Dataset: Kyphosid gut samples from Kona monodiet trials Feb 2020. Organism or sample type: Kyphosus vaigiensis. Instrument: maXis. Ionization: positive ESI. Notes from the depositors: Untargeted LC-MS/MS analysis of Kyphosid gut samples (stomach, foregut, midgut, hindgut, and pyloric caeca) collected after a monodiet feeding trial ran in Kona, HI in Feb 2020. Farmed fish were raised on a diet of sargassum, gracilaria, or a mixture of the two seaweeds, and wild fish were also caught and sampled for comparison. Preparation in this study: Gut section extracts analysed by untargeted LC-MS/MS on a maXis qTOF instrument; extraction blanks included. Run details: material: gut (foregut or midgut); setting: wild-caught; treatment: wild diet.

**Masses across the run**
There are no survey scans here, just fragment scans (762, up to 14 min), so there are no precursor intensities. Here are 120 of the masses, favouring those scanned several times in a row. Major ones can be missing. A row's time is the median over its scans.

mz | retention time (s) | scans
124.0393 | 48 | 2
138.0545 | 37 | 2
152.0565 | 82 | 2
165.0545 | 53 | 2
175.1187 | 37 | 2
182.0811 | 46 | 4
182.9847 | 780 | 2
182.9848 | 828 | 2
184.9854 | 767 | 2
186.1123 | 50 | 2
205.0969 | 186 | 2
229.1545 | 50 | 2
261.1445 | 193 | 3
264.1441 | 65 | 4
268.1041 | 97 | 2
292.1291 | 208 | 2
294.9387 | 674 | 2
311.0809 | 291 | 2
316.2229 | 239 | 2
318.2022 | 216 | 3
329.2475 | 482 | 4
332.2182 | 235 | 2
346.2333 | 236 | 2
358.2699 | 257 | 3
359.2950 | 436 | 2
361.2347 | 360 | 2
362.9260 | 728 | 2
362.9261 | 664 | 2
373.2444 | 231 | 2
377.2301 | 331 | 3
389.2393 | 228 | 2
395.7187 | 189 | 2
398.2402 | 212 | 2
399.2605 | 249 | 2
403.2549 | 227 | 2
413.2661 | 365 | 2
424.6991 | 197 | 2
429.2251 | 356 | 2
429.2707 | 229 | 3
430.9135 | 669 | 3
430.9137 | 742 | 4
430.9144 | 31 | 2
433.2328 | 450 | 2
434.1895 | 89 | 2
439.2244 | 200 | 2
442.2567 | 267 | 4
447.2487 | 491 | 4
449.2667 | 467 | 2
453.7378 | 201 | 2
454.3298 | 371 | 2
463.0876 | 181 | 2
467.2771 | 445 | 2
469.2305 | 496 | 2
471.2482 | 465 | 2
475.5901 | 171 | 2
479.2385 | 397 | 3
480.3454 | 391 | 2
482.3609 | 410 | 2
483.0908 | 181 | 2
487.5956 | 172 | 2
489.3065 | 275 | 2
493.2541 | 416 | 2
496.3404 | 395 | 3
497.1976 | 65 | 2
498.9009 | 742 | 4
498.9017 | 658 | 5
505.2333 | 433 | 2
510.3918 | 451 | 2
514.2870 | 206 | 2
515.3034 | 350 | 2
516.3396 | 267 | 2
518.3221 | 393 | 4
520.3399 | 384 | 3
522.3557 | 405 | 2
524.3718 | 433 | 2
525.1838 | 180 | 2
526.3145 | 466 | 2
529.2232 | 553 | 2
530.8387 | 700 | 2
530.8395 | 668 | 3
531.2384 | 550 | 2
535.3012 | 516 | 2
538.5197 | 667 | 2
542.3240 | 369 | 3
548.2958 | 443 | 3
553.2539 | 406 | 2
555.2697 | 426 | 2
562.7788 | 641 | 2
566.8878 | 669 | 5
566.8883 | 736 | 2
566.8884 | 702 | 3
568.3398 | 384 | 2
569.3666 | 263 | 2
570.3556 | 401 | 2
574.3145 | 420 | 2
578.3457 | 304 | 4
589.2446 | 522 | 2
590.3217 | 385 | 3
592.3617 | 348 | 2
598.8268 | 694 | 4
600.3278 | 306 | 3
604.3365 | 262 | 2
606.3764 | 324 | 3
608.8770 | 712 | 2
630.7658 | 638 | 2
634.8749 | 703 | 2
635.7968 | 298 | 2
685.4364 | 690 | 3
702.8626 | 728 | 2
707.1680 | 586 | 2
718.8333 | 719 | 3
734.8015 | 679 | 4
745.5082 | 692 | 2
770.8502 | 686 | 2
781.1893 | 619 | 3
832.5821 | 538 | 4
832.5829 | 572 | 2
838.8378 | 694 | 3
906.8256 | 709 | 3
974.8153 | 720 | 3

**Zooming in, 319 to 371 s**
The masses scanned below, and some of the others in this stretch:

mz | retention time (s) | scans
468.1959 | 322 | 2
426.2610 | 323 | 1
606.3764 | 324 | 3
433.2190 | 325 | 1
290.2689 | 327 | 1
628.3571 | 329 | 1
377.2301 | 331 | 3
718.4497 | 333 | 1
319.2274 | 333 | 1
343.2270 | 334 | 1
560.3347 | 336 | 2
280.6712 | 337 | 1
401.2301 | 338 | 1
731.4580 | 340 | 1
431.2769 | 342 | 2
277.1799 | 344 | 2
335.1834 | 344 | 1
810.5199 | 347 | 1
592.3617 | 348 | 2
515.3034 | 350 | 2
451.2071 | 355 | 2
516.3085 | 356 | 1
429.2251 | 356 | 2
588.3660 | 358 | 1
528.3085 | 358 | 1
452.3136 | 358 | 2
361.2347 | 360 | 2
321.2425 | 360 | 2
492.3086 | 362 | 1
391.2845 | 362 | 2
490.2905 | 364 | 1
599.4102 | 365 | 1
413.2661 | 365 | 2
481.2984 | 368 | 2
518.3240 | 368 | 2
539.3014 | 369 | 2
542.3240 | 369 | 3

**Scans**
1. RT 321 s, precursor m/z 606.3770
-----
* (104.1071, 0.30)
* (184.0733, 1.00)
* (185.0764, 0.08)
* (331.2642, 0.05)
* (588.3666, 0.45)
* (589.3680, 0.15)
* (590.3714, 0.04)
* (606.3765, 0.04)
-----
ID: Precursor loses H2O to 588.3666. Low-mass fragments fit 104.1071 C5H14NO+. Possible markers: 104.1071 (choline).

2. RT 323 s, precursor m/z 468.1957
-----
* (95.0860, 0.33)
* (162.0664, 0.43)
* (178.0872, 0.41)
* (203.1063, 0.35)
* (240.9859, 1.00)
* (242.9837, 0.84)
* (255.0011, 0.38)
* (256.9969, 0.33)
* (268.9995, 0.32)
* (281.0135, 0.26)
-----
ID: Low-mass fragments fit 95.0860 C7H11+.

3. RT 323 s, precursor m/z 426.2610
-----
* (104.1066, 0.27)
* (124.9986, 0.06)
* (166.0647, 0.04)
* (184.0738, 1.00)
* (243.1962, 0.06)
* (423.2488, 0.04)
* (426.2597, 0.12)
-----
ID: Lipid: LPC 11:0 (C19H40NO7P, [M+H]+).
Peak assignments:
- m/z 104.1066 C5H14NO+
- m/z 166.0647 C12H8N+
- m/z 184.0738 C5H15NO4P+
- m/z 243.1962 C14H27O3+
- m/z 426.2597 C19H41NO7P+ precursor

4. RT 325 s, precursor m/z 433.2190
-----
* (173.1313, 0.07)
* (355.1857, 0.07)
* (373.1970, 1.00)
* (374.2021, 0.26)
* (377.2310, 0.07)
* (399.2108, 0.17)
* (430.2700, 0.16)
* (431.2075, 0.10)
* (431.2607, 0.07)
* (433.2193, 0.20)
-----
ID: Composition C22H34NaO7+; not identified further. This scan alone may not settle the call.

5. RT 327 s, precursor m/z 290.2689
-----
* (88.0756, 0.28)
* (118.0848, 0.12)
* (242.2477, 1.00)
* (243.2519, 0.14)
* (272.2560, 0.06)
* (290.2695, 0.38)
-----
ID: Ion formula probably C16H36NO3+.
Possible structures for C16H36NO3 [M]+ (probability):
- dodecyl-hydroxy-bis(2-hydroxyethyl)azanium, CCCCCCCCCCCC[N+](O)(CCO)CCO 43%
- something else 57%
Peak assignments:
- m/z 88.0756 C4H10NO+
- m/z 242.2477 C15H32NO+
- m/z 290.2695 C16H36NO3+ precursor

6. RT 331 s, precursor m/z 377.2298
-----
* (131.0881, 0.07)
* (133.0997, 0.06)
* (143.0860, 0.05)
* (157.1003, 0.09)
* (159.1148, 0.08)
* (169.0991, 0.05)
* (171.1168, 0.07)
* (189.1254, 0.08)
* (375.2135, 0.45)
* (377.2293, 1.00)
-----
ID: Composition C20H34NaO5+; not identified further.
Peak assignments:
- m/z 143.0860 C11H11+
- m/z 157.1003 C12H13+
- m/z 171.1168 C13H15+
- m/z 189.1254 C11H18NaO+
- m/z 377.2293 C20H34NaO5+ precursor

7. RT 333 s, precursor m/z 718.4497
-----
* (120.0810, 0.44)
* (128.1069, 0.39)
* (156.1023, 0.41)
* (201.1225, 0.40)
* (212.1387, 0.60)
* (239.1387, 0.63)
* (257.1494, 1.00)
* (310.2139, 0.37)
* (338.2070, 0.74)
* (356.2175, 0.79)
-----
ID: Low-mass fragments fit 156.1023 C8H14NO2+, 128.1069 C7H14NO+, 120.0810 C8H10N+. Possible markers: 120.0810 (phenylalanine immonium).

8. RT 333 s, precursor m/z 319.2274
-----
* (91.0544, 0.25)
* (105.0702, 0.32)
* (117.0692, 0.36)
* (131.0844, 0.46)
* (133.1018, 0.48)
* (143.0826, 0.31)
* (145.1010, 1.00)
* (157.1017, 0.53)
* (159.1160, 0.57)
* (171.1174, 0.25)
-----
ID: C20H31O3+; most likely C20H30O3 as [M+H]+. No structure assigned.
Peak assignments:
- m/z 91.0544 C7H7+
- m/z 105.0702 C8H9+
- m/z 117.0692 C9H9+
- m/z 133.1018 C10H13+
- m/z 145.1010 C11H13+
- m/z 157.1017 C12H13+
- m/z 159.1160 C12H15+
- m/z 171.1174 C13H15+

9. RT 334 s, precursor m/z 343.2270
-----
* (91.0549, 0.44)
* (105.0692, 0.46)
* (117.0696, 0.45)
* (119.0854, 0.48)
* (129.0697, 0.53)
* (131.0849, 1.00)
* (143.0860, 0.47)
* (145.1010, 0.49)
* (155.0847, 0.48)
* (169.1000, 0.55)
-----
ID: Composition C22H31O3+; not identified further.
Peak assignments:
- m/z 91.0549 C7H7+
- m/z 105.0692 C8H9+
- m/z 117.0696 C9H9+
- m/z 119.0854 C9H11+
- m/z 129.0697 C10H9+
- m/z 131.0849 C10H11+
- m/z 143.0860 C11H11+
- m/z 145.1010 C11H13+
- m/z 155.0847 C12H11+

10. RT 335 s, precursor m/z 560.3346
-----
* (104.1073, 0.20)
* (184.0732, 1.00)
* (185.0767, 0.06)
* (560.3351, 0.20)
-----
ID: C28H51NO8P+; most likely C28H50NO8P as [M+H]+. No structure assigned. Class: Glycerophospholipids.
Peak assignments:
- m/z 104.1073 C5H14NO+
- m/z 184.0732 C5H15NO4P+
- m/z 560.3351 C28H51NO8P+ precursor

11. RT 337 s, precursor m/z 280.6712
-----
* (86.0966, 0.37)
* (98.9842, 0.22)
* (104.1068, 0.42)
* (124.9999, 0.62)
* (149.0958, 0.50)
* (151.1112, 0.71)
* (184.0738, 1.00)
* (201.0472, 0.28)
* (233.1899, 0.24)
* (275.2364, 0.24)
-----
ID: No confident match or formula.

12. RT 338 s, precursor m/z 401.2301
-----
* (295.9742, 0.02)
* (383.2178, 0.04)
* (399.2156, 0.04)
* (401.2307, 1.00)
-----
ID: C22H34NaO5+; most likely C22H34O5 as [M+Na]+. No structure assigned.

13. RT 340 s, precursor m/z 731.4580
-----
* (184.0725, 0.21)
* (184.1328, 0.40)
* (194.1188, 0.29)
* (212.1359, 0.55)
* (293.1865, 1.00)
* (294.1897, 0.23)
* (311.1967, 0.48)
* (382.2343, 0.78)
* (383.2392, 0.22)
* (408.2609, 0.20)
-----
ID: Not annotated.

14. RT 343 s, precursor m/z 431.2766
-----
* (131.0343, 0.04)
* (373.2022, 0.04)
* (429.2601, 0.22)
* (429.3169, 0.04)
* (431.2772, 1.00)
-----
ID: Ion formula probably C24H40NaO5+.

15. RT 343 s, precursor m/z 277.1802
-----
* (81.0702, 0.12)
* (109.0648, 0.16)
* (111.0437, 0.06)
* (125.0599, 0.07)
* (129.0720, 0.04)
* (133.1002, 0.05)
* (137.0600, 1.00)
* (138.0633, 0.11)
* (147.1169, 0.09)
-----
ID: Composition C17H25O3+; not identified further.
Peak assignments:
- m/z 81.0702 C6H9+
- m/z 109.0648 C7H9O+
- m/z 111.0437 C6H7O2+
- m/z 125.0599 C7H9O2+
- m/z 137.0600 C8H9O2+
- m/z 147.1169 C11H15+

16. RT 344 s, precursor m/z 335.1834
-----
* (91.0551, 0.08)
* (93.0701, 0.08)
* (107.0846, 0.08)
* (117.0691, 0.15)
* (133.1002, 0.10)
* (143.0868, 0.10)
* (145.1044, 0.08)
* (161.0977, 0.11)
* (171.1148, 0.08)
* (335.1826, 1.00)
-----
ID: Ion formula probably C17H28NaO5+.
Peak assignments:
- m/z 91.0551 C7H7+
- m/z 93.0701 C7H9+
- m/z 117.0691 C9H9+
- m/z 133.1002 C10H13+
- m/z 335.1826 C17H28NaO5+ precursor

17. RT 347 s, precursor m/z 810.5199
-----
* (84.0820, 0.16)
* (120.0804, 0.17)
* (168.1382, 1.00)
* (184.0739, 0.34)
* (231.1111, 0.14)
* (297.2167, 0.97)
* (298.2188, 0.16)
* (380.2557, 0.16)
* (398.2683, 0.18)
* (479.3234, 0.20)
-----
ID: Low-mass fragments fit 168.1382 C10H18NO+, 120.0804 C8H10N+. Possible markers: 120.0804 (phenylalanine immonium).

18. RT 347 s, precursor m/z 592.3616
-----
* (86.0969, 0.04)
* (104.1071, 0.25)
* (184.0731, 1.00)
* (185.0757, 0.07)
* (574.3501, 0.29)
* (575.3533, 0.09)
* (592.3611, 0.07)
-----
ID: Ion formula probably C29H55NO9P+.
Peak assignments:
- m/z 86.0969 C5H12N+
- m/z 104.1071 C5H14NO+
- m/z 184.0731 C5H15NO4P+
- m/z 574.3501 C29H53NO8P+
- m/z 592.3611 C29H55NO9P+ precursor

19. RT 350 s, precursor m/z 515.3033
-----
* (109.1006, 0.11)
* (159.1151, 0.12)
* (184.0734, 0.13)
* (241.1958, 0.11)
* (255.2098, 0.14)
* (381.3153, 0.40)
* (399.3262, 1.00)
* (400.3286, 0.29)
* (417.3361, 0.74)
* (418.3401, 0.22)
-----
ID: C27H47O7S+; most likely C27H46O7S as [M+H]+. No structure assigned.

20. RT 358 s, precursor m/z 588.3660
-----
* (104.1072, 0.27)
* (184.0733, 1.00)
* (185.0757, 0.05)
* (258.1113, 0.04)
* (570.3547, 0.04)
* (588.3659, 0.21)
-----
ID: Lipid PC 22:3 (C30H54NO8P, [M+H]+); chains and positions are not fixed.
Peak assignments:
- m/z 104.1072 C5H14NO+
- m/z 184.0733 C5H15NO4P+
- m/z 570.3547 C30H53NO7P+
- m/z 588.3659 C30H55NO8P+ precursor

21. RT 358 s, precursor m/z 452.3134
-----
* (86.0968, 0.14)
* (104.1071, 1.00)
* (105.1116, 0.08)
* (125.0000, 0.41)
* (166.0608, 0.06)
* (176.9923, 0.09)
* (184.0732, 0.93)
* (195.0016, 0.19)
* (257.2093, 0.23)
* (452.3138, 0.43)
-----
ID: Ion formula probably C22H47NO6P+. This spectrum alone may not be enough to confirm it.
Peak assignments:
- m/z 86.0968 C5H12N+
- m/z 104.1071 C5H14NO+
- m/z 125.0000 C2H6O4P+
- m/z 184.0732 C5H15NO4P+
- m/z 452.3138 C22H47NO6P+ precursor

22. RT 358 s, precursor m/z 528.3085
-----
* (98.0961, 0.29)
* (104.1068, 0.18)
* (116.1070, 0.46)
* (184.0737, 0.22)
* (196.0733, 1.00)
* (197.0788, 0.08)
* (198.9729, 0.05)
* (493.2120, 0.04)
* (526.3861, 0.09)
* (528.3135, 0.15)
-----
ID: Candidate ion formulas, none certain: C27H47NO7P+ 0.45. Low-mass fragments fit 116.1070 C6H14NO+, 104.1068 C5H14NO+, 98.0961 C6H12N+. Possible markers: 104.1068 (choline).

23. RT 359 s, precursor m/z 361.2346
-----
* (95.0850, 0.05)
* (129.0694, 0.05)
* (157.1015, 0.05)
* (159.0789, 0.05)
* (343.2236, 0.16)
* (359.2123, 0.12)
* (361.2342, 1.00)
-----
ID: C20H34NaO4+; most likely C20H34O4 as [M+Na]+. No structure assigned. This scan alone may not settle the call.
Peak assignments:
- m/z 95.0850 C7H11+
- m/z 129.0694 C10H9+
- m/z 157.1015 C12H13+
- m/z 159.0789 C9H12NaO+
- m/z 343.2236 C20H32NaO3+
- m/z 361.2342 C20H34NaO4+ precursor

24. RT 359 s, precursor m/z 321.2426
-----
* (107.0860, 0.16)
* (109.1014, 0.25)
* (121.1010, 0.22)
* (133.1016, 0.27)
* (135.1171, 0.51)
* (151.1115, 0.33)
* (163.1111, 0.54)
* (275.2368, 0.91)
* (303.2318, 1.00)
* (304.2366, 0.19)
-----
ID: Tentatively 12,15-Epoxy-13,14-dimethyloctadeca-12,14,16-trienoic acid, CC=Cc1oc(CCCCCCCCCCC(=O)O)c(C)c1C or a related isomer (C20H32O3, [M+H]+).
Peak assignments:
- m/z 107.0860 C8H11+
- m/z 109.1014 C8H13+
- m/z 121.1010 C9H13+
- m/z 133.1016 C10H13+
- m/z 135.1171 C10H15+
- m/z 151.1115 C10H15O+
- m/z 163.1111 C11H15O+
- m/z 275.2368 C19H31O+
- m/z 303.2318 C20H31O2+

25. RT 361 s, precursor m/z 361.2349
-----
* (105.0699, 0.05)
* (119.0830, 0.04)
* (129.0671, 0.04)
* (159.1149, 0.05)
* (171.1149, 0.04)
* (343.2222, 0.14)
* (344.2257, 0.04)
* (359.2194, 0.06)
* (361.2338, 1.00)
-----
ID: Composition C20H34NaO4+; not identified further.

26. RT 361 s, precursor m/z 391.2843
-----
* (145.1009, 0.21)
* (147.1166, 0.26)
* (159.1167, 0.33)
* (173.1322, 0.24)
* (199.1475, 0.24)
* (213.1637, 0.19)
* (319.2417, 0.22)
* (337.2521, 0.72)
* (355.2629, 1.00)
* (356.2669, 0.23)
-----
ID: C24H39O4+; most likely C24H38O4 as [M+H]+. No structure assigned. Class: Steroids and steroid derivatives.
Possible structures for C24H38O4 [M+H]+ (probability):
- 3beta,6beta-Dihydroxychol-4-en-24-oic Acid, CC(CCC(=O)O)C1CCC2C3CC(O)C4=CC(O)CCC4(C)C3CCC12C 6%
- 3beta,7beta-Dihydroxychol-5-en-24-oic Acid, CC(CCC(=O)O)C1CCC2C3C(O)C=C4CC(O)CCC4(C)C3CCC12C 6%
- something else 88%
Peak assignments:
- m/z 145.1009 C11H13+
- m/z 147.1166 C11H15+
- m/z 159.1167 C12H15+
- m/z 173.1322 C13H17+
- m/z 199.1475 C15H19+
- m/z 213.1637 C16H21+
- m/z 319.2417 C24H31+
- m/z 337.2521 C24H33O+
- m/z 355.2629 C24H35O2+

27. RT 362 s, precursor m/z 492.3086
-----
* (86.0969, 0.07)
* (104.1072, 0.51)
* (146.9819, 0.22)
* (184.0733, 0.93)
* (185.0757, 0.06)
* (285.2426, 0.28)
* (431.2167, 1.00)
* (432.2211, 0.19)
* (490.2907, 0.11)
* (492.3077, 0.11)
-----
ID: Composition C24H47NO7P+; not identified further. Class: Glycerophospholipids.
Peak assignments:
- m/z 86.0969 C5H12N+
- m/z 104.1072 C5H14NO+
- m/z 184.0733 C5H15NO4P+
- m/z 285.2426 C17H33O3+
- m/z 492.3077 C24H47NO7P+ precursor

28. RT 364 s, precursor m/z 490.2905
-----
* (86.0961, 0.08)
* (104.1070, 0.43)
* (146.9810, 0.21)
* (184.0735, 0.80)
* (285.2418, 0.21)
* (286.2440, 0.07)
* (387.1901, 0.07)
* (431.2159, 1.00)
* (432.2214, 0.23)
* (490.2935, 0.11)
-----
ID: Tentative: LPC 14:0 (C22H46NO7P, [M+Na]+). (lysophosphatidylcholine).
Peak assignments:
- m/z 86.0961 C5H12N+
- m/z 104.1070 C5H14NO+
- m/z 146.9810 C2H5NaO4P+
- m/z 285.2418 C17H33O3+
- m/z 387.1901 C17H33NaO6P+
- m/z 431.2159 C19H37NaO7P+
- m/z 490.2935 C22H46NNaO7P+ precursor

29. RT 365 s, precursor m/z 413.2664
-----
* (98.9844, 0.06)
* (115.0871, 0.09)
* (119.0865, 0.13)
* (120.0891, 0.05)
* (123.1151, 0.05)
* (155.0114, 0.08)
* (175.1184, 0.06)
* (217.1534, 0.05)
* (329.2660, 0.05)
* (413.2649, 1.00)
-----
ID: Comes out with scan 26, and together they fit one molecule, C24H38O4, as [M+H]+ there and [M+Na]+ here. The ion is then C24H38NaO4+.

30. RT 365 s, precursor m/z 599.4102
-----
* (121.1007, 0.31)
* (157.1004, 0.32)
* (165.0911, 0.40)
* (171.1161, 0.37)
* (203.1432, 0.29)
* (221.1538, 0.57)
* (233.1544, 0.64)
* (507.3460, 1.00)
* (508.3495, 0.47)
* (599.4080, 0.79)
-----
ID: Composition C40H55O4+; not identified further. Class: Prenol lipids.
Peak assignments:
- m/z 121.1007 C9H13+
- m/z 157.1004 C12H13+
- m/z 165.0911 C10H13O2+
- m/z 171.1161 C13H15+
- m/z 203.1432 C14H19O+
- m/z 221.1538 C14H21O2+
- m/z 233.1544 C15H21O2+
- m/z 507.3460 C33H47O4+
- m/z 599.4080 C40H55O4+ precursor

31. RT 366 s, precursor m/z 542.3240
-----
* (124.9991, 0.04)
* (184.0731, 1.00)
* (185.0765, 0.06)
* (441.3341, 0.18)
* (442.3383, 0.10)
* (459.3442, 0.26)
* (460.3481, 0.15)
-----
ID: C28H49NO7P+; most likely C28H48NO7P as [M+H]+. No structure assigned. Class: Glycerophospholipids.
Peak assignments:
- m/z 124.9991 C2H6O4P+
- m/z 184.0731 C5H15NO4P+

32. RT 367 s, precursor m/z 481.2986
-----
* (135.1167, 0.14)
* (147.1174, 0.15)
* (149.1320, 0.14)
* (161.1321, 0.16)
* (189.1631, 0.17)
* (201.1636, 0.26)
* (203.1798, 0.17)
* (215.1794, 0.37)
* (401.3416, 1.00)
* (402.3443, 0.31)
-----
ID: C27H45O5S+; most likely C27H48O7S as [M+H-2H2O]+. No structure assigned. Class: Steroids and steroid derivatives.
Peak assignments:
- m/z 135.1167 C10H15+
- m/z 147.1174 C11H15+
- m/z 149.1320 C11H17+
- m/z 161.1321 C12H17+
- m/z 189.1631 C14H21+
- m/z 201.1636 C15H21+
- m/z 203.1798 C15H23+
- m/z 215.1794 C16H23+
- m/z 401.3416 C27H45O2+

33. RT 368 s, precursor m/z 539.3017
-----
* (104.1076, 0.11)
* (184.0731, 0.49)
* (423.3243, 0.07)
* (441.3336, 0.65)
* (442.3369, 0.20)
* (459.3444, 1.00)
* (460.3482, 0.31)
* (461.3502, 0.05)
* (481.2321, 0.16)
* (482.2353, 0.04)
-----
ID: Precursor loses SO3 to 459.3444. Low-mass fragments fit 104.1076 C5H14NO+.

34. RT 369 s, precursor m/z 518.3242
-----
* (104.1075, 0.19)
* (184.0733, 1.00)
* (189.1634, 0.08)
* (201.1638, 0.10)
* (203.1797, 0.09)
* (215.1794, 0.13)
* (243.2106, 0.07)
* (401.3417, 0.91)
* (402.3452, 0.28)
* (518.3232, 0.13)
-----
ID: Low-mass fragments fit 104.1075 C5H14NO+. Possible markers: 104.1075 (choline).

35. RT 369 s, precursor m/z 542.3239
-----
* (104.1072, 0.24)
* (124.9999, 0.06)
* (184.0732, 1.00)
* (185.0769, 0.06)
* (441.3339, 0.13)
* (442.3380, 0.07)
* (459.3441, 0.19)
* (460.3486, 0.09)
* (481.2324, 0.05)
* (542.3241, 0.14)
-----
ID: lysophosphatidylcholine; LPC 20:5; C28H48NO7P; [M+H]+.
Peak assignments:
- m/z 104.1072 C5H14NO+
- m/z 124.9999 C2H6O4P+
- m/z 184.0732 C5H15NO4P+
- m/z 542.3241 C28H49NO7P+ precursor

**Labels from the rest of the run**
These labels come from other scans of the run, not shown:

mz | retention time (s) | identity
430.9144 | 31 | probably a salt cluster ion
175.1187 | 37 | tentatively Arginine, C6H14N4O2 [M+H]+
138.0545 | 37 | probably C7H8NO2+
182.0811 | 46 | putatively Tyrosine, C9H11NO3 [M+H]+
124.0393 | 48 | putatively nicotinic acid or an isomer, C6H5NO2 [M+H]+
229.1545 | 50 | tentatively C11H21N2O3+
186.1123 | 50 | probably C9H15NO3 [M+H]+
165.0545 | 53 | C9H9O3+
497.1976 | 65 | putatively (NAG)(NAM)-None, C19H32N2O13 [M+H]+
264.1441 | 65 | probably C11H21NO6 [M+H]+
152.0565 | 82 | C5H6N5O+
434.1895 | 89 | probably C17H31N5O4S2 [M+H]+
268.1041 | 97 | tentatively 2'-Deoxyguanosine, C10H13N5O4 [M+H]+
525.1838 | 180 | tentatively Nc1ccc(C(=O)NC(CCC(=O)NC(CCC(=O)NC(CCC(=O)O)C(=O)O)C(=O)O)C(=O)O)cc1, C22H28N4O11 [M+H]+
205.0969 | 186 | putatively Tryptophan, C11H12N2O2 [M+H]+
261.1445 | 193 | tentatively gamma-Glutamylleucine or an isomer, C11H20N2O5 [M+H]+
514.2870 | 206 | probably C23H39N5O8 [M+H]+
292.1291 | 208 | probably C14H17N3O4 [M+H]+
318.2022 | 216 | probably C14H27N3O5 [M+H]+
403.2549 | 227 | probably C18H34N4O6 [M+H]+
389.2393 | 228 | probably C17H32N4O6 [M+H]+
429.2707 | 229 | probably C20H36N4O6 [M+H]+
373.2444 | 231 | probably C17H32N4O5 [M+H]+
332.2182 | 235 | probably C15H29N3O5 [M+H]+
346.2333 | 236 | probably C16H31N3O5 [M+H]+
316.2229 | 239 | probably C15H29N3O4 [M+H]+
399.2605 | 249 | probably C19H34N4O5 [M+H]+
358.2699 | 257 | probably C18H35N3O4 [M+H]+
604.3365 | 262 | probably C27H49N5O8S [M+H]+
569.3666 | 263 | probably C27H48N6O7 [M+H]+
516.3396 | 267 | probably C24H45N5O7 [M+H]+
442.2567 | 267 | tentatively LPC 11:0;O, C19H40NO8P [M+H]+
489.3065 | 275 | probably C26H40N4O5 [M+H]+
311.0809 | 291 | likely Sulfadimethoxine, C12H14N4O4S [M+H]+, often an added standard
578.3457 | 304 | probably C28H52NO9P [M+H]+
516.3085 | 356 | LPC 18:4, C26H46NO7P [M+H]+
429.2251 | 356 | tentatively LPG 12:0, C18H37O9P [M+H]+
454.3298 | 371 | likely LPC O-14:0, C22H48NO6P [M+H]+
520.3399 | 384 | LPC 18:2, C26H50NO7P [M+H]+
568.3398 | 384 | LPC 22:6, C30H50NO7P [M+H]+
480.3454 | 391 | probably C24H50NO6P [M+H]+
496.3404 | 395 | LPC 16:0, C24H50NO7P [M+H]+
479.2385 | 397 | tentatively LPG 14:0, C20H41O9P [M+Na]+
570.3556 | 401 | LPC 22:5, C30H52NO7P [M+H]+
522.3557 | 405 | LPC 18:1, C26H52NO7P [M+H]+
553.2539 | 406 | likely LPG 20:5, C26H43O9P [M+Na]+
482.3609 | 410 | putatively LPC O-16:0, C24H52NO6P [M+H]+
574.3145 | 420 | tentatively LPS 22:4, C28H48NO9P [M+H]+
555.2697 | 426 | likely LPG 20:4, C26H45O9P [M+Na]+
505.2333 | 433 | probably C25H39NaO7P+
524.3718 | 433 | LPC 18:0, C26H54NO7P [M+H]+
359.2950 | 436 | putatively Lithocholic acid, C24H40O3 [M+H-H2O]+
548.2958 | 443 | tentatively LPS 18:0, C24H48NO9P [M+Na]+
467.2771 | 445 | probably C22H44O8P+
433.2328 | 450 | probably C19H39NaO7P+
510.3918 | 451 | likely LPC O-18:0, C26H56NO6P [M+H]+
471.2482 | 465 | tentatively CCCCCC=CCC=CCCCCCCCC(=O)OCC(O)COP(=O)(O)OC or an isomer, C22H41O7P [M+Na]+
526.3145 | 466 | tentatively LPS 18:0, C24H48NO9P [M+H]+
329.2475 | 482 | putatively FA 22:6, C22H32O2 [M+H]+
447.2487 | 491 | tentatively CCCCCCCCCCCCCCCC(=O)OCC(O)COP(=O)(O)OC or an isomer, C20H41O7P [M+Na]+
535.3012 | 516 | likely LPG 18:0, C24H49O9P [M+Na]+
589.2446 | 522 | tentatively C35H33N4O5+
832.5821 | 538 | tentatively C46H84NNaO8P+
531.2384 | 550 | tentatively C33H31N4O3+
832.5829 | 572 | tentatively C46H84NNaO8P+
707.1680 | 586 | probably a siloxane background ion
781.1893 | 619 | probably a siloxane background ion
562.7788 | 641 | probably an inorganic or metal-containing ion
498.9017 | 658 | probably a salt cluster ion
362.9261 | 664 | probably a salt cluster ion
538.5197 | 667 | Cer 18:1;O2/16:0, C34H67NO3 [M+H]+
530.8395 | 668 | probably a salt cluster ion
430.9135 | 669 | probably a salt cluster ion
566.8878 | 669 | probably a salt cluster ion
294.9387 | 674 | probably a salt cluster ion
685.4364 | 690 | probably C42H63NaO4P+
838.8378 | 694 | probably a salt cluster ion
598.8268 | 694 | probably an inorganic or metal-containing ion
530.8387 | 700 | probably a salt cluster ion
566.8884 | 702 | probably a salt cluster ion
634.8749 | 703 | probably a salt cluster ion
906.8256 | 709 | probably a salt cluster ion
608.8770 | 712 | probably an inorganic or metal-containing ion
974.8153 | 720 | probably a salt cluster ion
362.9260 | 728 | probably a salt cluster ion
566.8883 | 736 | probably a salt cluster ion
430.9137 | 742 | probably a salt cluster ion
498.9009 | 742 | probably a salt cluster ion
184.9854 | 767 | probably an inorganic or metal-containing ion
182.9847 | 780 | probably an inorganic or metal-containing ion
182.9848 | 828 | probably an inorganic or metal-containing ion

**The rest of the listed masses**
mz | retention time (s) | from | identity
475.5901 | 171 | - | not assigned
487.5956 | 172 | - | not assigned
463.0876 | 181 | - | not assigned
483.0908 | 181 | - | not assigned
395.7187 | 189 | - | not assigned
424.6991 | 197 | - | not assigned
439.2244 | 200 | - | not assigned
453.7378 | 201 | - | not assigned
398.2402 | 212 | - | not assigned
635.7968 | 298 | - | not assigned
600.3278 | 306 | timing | probably [M+Na]+ of the molecule that gives 578.3457 (C28H52NO9P)
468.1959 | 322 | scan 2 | not assigned
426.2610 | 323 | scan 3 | LPC 11:0, C19H40NO7P [M+H]+
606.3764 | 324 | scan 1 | not assigned
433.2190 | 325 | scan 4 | probably C22H34NaO7+
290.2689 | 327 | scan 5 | tentatively C16H36NO3+
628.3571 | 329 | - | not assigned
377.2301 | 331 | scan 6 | C20H34NaO5+
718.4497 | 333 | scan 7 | not assigned
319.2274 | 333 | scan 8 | probably C20H30O3 [M+H]+
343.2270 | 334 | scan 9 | C22H31O3+
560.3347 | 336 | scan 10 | probably C28H50NO8P [M+H]+
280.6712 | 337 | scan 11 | not assigned
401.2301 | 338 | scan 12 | probably C22H34O5 [M+Na]+
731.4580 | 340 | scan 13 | not assigned
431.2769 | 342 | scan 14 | tentatively C24H40NaO5+
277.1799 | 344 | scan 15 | C17H25O3+
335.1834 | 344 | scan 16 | tentatively C17H28NaO5+
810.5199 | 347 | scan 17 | not assigned
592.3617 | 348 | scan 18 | tentatively C29H55NO9P+
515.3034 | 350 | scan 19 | probably C27H46O7S [M+H]+
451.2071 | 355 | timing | probably [M+Na]+ of the molecule that gives 429.2251 (tentatively LPG 12:0)
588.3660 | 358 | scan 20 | PC 22:3, C30H54NO8P [M+H]+
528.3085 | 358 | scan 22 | not assigned
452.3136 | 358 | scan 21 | tentatively C22H47NO6P+
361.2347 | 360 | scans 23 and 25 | probably C20H34O4 [M+Na]+
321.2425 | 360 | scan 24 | tentatively 12,15-Epoxy-13,14-dimethyloctadeca-12,14,16-trienoic acid or an isomer, C20H32O3 [M+H]+
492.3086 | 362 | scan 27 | C24H47NO7P+
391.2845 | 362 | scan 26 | probably C24H38O4 [M+H]+
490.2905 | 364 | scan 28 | tentatively LPC 14:0 or an isomer, C22H46NO7P [M+Na]+
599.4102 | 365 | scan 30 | C40H55O4+
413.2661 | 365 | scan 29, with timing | probably [M+Na]+ of the molecule that gives 391.2845 (C24H38O4)
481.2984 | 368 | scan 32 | probably C27H48O7S [M+H-2H2O]+
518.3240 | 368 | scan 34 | not assigned
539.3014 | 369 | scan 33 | not assigned
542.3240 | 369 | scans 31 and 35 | LPC 20:5, C28H48NO7P [M+H]+
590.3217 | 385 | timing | probably [M+Na]+ of the molecule that gives 568.3398 (LPC 22:6)
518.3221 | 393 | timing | probably [M+Na]+ of the molecule that gives 496.3404 (LPC 16:0)
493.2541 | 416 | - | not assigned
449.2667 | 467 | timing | probably [M+H]+ of the molecule that gives 471.2482 (tentatively CCCCCC=CCC=CCCCCCCCC(=O)OCC(O)COP(=O)(O)OC or an isomer)
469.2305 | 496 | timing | probably [M+2Na-H]+ of the molecule that gives 447.2487 (tentatively CCCCCCCCCCCCCCCC(=O)OCC(O)COP(=O)(O)OC or an isomer)
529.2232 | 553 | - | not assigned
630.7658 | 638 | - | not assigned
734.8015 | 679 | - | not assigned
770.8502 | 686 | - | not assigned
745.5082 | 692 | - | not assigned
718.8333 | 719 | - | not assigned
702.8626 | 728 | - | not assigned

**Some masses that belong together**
- At 304 s, 2 masses probably come from one molecule, C28H52NO9P: 578.3457 [M+H]+ and 600.3278 [M+Na]+.
- At 356 s, 2 masses probably come from one molecule, tentatively LPG 12:0 (C18H37O9P): 429.2251 [M+H]+ and 451.2071 [M+Na]+.
- At 362 s, 2 masses probably come from one molecule, C24H38O4: 391.2845 [M+H]+ and 413.2661 [M+Na]+.
- At 384 s, 2 masses probably come from one molecule, LPC 22:6 (C30H50NO7P): 568.3398 [M+H]+ and 590.3217 [M+Na]+.
- At 395 s, 2 masses probably come from one molecule, LPC 16:0 (C24H50NO7P): 496.3404 [M+H]+ and 518.3221 [M+Na]+.
- At 465 s, 2 masses probably come from one molecule, tentatively CCCCCC=CCC=CCCCCCCCC(=O)OCC(O)COP(=O)(O)OC or an isomer (C22H41O7P): 471.2482 [M+Na]+ and 449.2667 [M+H]+.
- At 491 s, 2 masses probably come from one molecule, tentatively CCCCCCCCCCCCCCCC(=O)OCC(O)COP(=O)(O)OC or an isomer (C20H41O7P): 447.2487 [M+Na]+ and 469.2305 [M+2Na-H]+.